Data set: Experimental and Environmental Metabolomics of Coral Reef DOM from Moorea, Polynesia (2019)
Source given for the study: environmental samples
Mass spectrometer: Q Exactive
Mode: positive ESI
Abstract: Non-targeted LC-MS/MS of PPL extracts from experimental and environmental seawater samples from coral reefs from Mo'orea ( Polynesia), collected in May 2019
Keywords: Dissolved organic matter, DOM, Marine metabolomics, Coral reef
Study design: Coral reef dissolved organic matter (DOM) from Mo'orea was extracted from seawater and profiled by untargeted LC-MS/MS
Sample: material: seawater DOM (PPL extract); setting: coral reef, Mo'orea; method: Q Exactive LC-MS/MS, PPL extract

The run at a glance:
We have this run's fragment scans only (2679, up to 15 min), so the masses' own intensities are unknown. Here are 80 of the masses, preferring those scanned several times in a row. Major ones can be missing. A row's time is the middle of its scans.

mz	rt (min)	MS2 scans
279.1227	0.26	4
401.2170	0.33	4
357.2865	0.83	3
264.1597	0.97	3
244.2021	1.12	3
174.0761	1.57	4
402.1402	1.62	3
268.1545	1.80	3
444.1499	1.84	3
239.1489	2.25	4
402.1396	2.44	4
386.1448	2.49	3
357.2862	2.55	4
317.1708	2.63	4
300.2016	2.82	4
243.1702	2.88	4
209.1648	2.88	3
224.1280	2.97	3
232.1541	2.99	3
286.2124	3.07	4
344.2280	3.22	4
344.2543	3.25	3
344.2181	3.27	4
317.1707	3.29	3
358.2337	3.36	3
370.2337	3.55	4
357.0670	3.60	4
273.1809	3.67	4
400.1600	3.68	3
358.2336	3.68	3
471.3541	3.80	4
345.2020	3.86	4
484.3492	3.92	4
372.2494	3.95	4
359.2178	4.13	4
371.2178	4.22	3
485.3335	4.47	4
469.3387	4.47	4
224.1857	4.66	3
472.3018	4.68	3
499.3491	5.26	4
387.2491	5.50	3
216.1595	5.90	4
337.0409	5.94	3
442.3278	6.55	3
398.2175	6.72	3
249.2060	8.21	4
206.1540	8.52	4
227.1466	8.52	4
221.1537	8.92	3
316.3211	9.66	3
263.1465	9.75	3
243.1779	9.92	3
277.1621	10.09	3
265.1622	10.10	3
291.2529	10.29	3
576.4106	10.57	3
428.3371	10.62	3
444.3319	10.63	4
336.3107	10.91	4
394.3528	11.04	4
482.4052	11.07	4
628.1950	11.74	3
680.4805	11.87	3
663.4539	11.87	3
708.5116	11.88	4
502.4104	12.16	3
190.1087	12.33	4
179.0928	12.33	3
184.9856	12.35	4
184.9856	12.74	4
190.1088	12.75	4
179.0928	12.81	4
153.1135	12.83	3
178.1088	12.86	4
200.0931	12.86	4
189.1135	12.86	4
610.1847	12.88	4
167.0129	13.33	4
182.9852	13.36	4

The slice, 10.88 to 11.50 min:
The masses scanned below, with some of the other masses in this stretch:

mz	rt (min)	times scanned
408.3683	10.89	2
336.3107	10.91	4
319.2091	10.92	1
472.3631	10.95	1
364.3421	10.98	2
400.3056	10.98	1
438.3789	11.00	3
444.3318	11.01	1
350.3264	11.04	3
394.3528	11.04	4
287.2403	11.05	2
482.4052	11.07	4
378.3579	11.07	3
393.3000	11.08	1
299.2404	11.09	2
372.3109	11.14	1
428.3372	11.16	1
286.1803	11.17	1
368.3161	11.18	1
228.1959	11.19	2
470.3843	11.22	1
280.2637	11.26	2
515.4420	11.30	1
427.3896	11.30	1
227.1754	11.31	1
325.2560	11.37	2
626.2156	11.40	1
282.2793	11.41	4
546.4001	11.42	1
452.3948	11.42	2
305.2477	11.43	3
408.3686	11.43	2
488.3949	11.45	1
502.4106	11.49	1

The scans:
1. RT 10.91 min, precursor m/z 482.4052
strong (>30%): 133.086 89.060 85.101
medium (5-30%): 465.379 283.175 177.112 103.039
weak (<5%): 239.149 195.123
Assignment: Ion C25H56NO7+, likely [M+NH4]+ of C25H52O7; structure open. (p = 0.99).
Annotated peaks: 85.101 C6H13+; 103.039 C4H7O3+; 195.123 C8H19O5+; 239.149 C10H23O6+; 283.175 C12H27O7+; 465.379 C25H53O7+

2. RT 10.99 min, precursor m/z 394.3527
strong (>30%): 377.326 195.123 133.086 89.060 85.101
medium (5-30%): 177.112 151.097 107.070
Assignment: Ion C21H48NO5+, likely [M+NH4]+ of C21H44O5; structure open. (p = 0.95). Class: Organooxygen compounds.
Annotated peaks: 85.101 C6H13+; 107.070 C4H11O3+; 151.097 C6H15O4+; 195.123 C8H19O5+; 377.326 C21H45O5+
Ranked candidates for C21H44O5 [M+NH4]+: 13% 2-[2-[2-(2-tridecoxyethoxy)ethoxy]ethoxy]ethanol, CCCCCCCCCCCCCOCCOCCOCCOCCO; 6% 2-[2-[2-(2-tridecan-7-yloxyethoxy)ethoxy]ethoxy]ethanol, CCCCCCC(CCCCCC)OCCOCCOCCOCCO; 4% CCCCCCCCCCCC(C)OCCOCCOCCOCCO (in silico); 77% none of these

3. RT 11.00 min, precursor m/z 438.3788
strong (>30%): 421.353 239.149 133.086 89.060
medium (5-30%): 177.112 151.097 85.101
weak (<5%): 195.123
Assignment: Ion C23H52NO6+, likely [M+NH4]+ of C23H48O6; structure open. (p = 0.99). Class: Organooxygen compounds.
Annotated peaks: 85.101 C6H13+; 151.097 C6H15O4+; 195.123 C8H19O5+; 239.149 C10H23O6+; 421.353 C23H49O6+

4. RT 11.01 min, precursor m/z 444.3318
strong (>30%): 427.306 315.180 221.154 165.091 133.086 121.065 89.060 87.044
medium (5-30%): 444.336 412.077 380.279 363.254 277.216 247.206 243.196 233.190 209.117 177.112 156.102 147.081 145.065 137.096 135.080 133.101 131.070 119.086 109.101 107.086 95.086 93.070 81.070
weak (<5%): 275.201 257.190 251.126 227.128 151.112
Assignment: Ion formula C24H46NO6+; adduct and structure open. (p = 1.00).
Annotated peaks: 81.070 C6H9+; 87.044 C4H7O2+; 93.070 C7H9+; 95.086 C7H11+; 107.086 C8H11+; 109.101 C8H13+; 119.086 C9H11+; 121.065 C8H9O+; 131.070 C6H11O3+; 133.101 C10H13+; 135.080 C9H11O+; 137.096 C9H13O+; 145.065 C10H9O+; 147.081 C10H11O+; 151.112 C10H15O+; 156.102 C8H14NO2+; 165.091 C10H13O2+; 209.117 C12H17O3+; 221.154 C14H21O2+; 227.128 C12H19O4+; 233.190 C16H25O+; 243.196 C14H27O3+; 315.180 C16H27O6+; 363.254 C22H35O4+; 380.279 C22H38NO4+; 427.306 C24H43O6+; 444.336 C24H46NO6+ (precursor)

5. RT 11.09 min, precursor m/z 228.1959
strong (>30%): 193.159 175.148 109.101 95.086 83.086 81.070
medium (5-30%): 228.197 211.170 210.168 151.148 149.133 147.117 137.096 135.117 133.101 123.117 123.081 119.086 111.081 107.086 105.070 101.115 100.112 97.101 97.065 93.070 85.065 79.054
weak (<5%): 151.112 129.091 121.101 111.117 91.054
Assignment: Ion formula C13H26NO2+; adduct and structure open. (p = 1.00).
Annotated peaks: 79.054 C6H7+; 81.070 C6H9+; 83.086 C6H11+; 85.065 C5H9O+; 91.054 C7H7+; 93.070 C7H9+; 95.086 C7H11+; 97.065 C6H9O+; 97.101 C7H13+; 100.112 C6H14N+; 105.070 C8H9+; 107.086 C8H11+; 109.101 C8H13+; 111.081 C7H11O+; 111.117 C8H15+; 119.086 C9H11+; 121.101 C9H13+; 123.081 C8H11O+; 123.117 C9H15+; 129.091 C7H13O2+; 133.101 C10H13+; 135.117 C10H15+; 147.117 C11H15+; 149.133 C11H17+; 151.112 C10H15O+; 151.148 C11H19+; 175.148 C13H19+; 193.159 C13H21O+; 211.170 C13H23O2+; 228.197 C13H26NO2+ (precursor)

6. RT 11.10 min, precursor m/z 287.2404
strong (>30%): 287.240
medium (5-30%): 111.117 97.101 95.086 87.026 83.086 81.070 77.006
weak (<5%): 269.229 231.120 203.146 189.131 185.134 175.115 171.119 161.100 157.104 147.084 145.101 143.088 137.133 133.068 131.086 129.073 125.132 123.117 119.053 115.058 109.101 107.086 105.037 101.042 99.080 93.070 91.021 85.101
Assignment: Ion C17H35OS+, likely [M+H]+ of C17H34OS; structure open. (p = 0.95).
Annotated peaks: 77.006 C2H5OS+; 81.070 C6H9+; 83.086 C6H11+; 85.101 C6H13+; 87.026 C4H7S+; 91.021 C3H7OS+; 93.070 C7H9+; 95.086 C7H11+; 97.101 C7H13+; 99.080 C6H11O+; 101.042 C5H9S+; 105.037 C4H9OS+; 107.086 C8H11+; 109.101 C8H13+; 111.117 C8H15+; 115.058 C6H11S+; 119.053 C5H11OS+; 123.117 C9H15+; 125.132 C9H17+; 129.073 C7H13S+; 133.068 C6H13OS+; 137.133 C10H17+; 143.088 C8H15S+; 147.084 C7H15OS+; 157.104 C9H17S+; 161.100 C8H17OS+; 175.115 C9H19OS+; 189.131 C10H21OS+; 203.146 C11H23OS+; 269.229 C17H33S+; 287.240 C17H35OS+ (precursor)

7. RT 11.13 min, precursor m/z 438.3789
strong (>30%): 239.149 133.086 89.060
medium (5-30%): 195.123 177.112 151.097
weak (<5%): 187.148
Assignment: Ion C23H52NO6+, likely [M+NH4]+ of C23H48O6; structure open. (p = 0.95). Class: Organooxygen compounds.
Annotated peaks: 151.097 C6H15O4+; 187.148 C14H19+; 195.123 C8H19O5+; 239.149 C10H23O6+
Ranked candidates for C23H48O6 [M+NH4]+: 22% 2-[2-[2-[2-(2-tridecoxyethoxy)ethoxy]ethoxy]ethoxy]ethanol, CCCCCCCCCCCCCOCCOCCOCCOCCOCCO; 5% CCCCCCCCCCCC(C)OCCOCCOCCOCCOCCO (in silico); 73% none of these

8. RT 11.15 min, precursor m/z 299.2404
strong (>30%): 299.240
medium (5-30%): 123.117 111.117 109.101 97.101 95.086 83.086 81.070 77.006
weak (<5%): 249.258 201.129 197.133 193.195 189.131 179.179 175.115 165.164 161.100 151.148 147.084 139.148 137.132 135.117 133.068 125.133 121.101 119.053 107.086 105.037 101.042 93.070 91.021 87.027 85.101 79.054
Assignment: Ion C18H35OS+, likely [M+H]+ of C18H34OS; structure open. (p = 0.91).
Annotated peaks: 77.006 C2H5OS+; 79.054 C6H7+; 81.070 C6H9+; 83.086 C6H11+; 85.101 C6H13+; 87.027 C4H7S+; 91.021 C3H7OS+; 93.070 C7H9+; 95.086 C7H11+; 97.101 C7H13+; 101.042 C5H9S+; 105.037 C4H9OS+; 107.086 C8H11+; 109.101 C8H13+; 111.117 C8H15+; 119.053 C5H11OS+; 121.101 C9H13+; 123.117 C9H15+; 125.133 C9H17+; 133.068 C6H13OS+; 135.117 C10H15+; 137.132 C10H17+; 139.148 C10H19+; 147.084 C7H15OS+; 151.148 C11H19+; 161.100 C8H17OS+; 165.164 C12H21+; 175.115 C9H19OS+; 179.179 C13H23+; 189.131 C10H21OS+; 193.195 C14H25+; 249.258 C18H33+; 299.240 C18H35OS+ (precursor)

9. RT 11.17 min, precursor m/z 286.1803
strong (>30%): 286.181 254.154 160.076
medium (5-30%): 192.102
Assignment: Ion C18H24NO2+, likely [M+H]+ of C18H23NO2; structure open. (p = 0.89).
Annotated peaks: 160.076 C10H10NO+; 192.102 C11H14NO2+; 254.154 C17H20NO+; 286.181 C18H24NO2+ (precursor)

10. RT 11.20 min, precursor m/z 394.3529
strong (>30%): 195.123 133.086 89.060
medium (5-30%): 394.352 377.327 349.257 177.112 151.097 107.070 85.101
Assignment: Ion C21H48NO5+, likely [M+NH4]+ of C21H44O5; structure open. (p = 0.95). Class: Organooxygen compounds.
Annotated peaks: 85.101 C6H13+; 107.070 C4H11O3+; 151.097 C6H15O4+; 195.123 C8H19O5+; 377.327 C21H45O5+; 394.352 C21H48NO5+ (precursor)
Ranked candidates for C21H44O5 [M+NH4]+: 13% 2-[2-[2-(2-tridecoxyethoxy)ethoxy]ethoxy]ethanol, CCCCCCCCCCCCCOCCOCCOCCOCCO; 6% 2-[2-[2-(2-tridecan-7-yloxyethoxy)ethoxy]ethoxy]ethanol, CCCCCCC(CCCCCC)OCCOCCOCCOCCO; 4% CCCCCCCCCCCC(C)OCCOCCOCCOCCO (in silico); 77% none of these

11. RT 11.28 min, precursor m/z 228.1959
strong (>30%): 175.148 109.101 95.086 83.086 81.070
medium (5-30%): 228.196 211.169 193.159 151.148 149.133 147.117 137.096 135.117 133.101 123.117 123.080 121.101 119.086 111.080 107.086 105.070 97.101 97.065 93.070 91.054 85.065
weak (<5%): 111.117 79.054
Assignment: Ion formula C13H26NO2+; adduct and structure open. (p = 1.00). Class: Fatty Acyls.
Annotated peaks: 79.054 C6H7+; 81.070 C6H9+; 83.086 C6H11+; 85.065 C5H9O+; 91.054 C7H7+; 93.070 C7H9+; 95.086 C7H11+; 97.065 C6H9O+; 97.101 C7H13+; 105.070 C8H9+; 107.086 C8H11+; 109.101 C8H13+; 111.080 C7H11O+; 111.117 C8H15+; 119.086 C9H11+; 121.101 C9H13+; 123.080 C8H11O+; 123.117 C9H15+; 133.101 C10H13+; 135.117 C10H15+; 147.117 C11H15+; 149.133 C11H17+; 151.148 C11H19+; 175.148 C13H19+; 193.159 C13H21O+; 211.169 C13H23O2+; 228.196 C13H26NO2+ (precursor)

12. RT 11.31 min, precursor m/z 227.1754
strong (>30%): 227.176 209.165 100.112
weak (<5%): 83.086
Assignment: Ion formula C12H23N2O2+; adduct and structure open. (p = 1.00).
Annotated peaks: 83.086 C6H11+; 100.112 C6H14N+; 209.165 C12H21N2O+; 227.176 C12H23N2O2+ (precursor)

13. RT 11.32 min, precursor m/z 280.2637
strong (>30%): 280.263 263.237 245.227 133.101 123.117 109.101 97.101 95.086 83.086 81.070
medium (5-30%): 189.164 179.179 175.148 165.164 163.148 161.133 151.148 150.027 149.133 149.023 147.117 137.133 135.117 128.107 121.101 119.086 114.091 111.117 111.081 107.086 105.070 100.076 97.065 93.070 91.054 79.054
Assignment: Ion formula C18H34NO+; adduct and structure open. (p = 0.99). Class: Fatty Acyls.
Annotated peaks: 79.054 C6H7+; 81.070 C6H9+; 83.086 C6H11+; 91.054 C7H7+; 93.070 C7H9+; 95.086 C7H11+; 97.065 C6H9O+; 97.101 C7H13+; 100.076 C5H10NO+; 105.070 C8H9+; 107.086 C8H11+; 109.101 C8H13+; 111.081 C7H11O+; 111.117 C8H15+; 114.091 C6H12NO+; 119.086 C9H11+; 121.101 C9H13+; 123.117 C9H15+; 128.107 C7H14NO+; 133.101 C10H13+; 135.117 C10H15+; 137.133 C10H17+; 147.117 C11H15+; 149.133 C11H17+; 151.148 C11H19+; 163.148 C12H19+; 165.164 C12H21+; 179.179 C13H23+; 245.227 C18H29+; 263.237 C18H31O+; 280.263 C18H34NO+ (precursor)

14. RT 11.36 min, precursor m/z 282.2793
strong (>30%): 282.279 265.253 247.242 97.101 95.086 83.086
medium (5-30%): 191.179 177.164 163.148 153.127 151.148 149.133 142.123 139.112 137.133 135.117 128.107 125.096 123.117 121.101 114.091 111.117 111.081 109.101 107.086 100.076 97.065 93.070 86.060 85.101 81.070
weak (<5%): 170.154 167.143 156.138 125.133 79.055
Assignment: Ion formula C18H36NO+; adduct and structure open. (p = 1.00). Class: Fatty Acyls.
Annotated peaks: 79.055 C6H7+; 81.070 C6H9+; 83.086 C6H11+; 85.101 C6H13+; 86.060 C4H8NO+; 93.070 C7H9+; 95.086 C7H11+; 97.065 C6H9O+; 97.101 C7H13+; 100.076 C5H10NO+; 107.086 C8H11+; 109.101 C8H13+; 111.081 C7H11O+; 111.117 C8H15+; 114.091 C6H12NO+; 121.101 C9H13+; 123.117 C9H15+; 125.096 C8H13O+; 125.133 C9H17+; 128.107 C7H14NO+; 135.117 C10H15+; 137.133 C10H17+; 139.112 C9H15O+; 142.123 C8H16NO+; 149.133 C11H17+; 151.148 C11H19+; 153.127 C10H17O+; 156.138 C9H18NO+; 167.143 C11H19O+; 170.154 C10H20NO+; 247.242 C18H31+; 265.253 C18H33O+; 282.279 C18H36NO+ (precursor)

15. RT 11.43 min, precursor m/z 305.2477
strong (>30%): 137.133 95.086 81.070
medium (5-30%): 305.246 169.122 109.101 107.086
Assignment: Ion C20H33O2+, likely [M+H]+ of C20H32O2; structure open. (p = 0.87). Class: Prenol lipids.
Annotated peaks: 81.070 C6H9+; 95.086 C7H11+; 107.086 C8H11+; 109.101 C8H13+; 137.133 C10H17+; 169.122 C10H17O2+; 305.246 C20H33O2+ (precursor)
Ranked candidates for C20H32O2 [M+H]+: 8% C=CCC12CCCC1(OC1CC3CCC1(C)C3(C)C)OCC2; 4% CC1=CCC(CCOC(=O)CC2CC=C(C)C2(C)C)C1(C)C; 4% CC(C)=CC1C(C(=O)OC2CC3CCC2(C)C3(C)C)C1(C)C; 3% CC1(C)C2CCC(C2)C1C(=O)OC1CC2CCC1(C)C2(C)C; 81% none of these

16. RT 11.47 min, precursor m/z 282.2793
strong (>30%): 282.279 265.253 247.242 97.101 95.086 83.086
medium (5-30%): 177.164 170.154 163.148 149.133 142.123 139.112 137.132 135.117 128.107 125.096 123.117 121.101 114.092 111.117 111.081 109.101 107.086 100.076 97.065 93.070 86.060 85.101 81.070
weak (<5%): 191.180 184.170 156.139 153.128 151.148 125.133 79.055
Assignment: Ion formula C18H36NO+; adduct and structure open. (p = 1.00). Class: Fatty Acyls.
Annotated peaks: 79.055 C6H7+; 81.070 C6H9+; 83.086 C6H11+; 85.101 C6H13+; 86.060 C4H8NO+; 93.070 C7H9+; 95.086 C7H11+; 97.065 C6H9O+; 97.101 C7H13+; 100.076 C5H10NO+; 107.086 C8H11+; 109.101 C8H13+; 111.081 C7H11O+; 111.117 C8H15+; 114.092 C6H12NO+; 121.101 C9H13+; 123.117 C9H15+; 125.096 C8H13O+; 125.133 C9H17+; 128.107 C7H14NO+; 135.117 C10H15+; 137.132 C10H17+; 139.112 C9H15O+; 142.123 C8H16NO+; 149.133 C11H17+; 151.148 C11H19+; 153.128 C10H17O+; 156.139 C9H18NO+; 170.154 C10H20NO+; 184.170 C11H22NO+; 247.242 C18H31+; 265.253 C18H33O+; 282.279 C18H36NO+ (precursor)

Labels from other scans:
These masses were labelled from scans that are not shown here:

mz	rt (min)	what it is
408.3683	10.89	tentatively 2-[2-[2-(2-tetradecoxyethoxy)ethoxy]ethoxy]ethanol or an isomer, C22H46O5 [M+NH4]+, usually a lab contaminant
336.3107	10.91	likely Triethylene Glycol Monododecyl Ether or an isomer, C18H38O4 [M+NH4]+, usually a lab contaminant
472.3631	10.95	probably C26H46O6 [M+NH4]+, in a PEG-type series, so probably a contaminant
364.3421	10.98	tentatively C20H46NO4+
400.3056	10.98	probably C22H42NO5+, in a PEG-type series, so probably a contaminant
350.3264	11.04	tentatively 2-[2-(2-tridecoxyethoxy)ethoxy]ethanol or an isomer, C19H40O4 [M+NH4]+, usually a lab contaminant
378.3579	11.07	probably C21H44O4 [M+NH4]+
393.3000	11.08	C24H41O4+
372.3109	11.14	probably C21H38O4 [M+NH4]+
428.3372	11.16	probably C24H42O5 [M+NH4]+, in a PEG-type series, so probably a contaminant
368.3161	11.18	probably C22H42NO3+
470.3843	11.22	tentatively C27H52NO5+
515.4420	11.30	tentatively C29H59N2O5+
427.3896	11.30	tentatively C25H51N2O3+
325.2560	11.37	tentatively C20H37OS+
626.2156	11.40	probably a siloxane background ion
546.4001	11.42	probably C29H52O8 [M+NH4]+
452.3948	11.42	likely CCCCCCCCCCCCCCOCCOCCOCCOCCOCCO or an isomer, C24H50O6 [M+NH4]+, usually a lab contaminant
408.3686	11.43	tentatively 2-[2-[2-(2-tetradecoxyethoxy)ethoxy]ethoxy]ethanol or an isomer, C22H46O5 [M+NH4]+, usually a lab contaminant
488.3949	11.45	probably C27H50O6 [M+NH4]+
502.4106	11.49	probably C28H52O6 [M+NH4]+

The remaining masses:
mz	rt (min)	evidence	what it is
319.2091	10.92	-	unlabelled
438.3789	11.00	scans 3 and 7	probably C23H48O6 [M+NH4]+, in a PEG-type series, so probably a contaminant
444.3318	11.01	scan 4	C24H46NO6+, in a PEG-type series, so probably a contaminant
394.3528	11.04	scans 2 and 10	probably C21H44O5 [M+NH4]+, in a PEG-type series, so probably a contaminant
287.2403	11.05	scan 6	probably C17H34OS [M+H]+
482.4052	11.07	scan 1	probably C25H52O7 [M+NH4]+, in a PEG-type series, so probably a contaminant
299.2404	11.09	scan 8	probably C18H34OS [M+H]+
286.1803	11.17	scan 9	probably C18H23NO2 [M+H]+
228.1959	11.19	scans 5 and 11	C13H26NO2+
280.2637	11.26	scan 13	C18H34NO+
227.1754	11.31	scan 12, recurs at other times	C12H23N2O2+ (perhaps background, or a peak's tail)
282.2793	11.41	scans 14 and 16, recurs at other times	C18H36NO+ (perhaps background, or a peak's tail)
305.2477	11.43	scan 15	probably C20H32O2 [M+H]+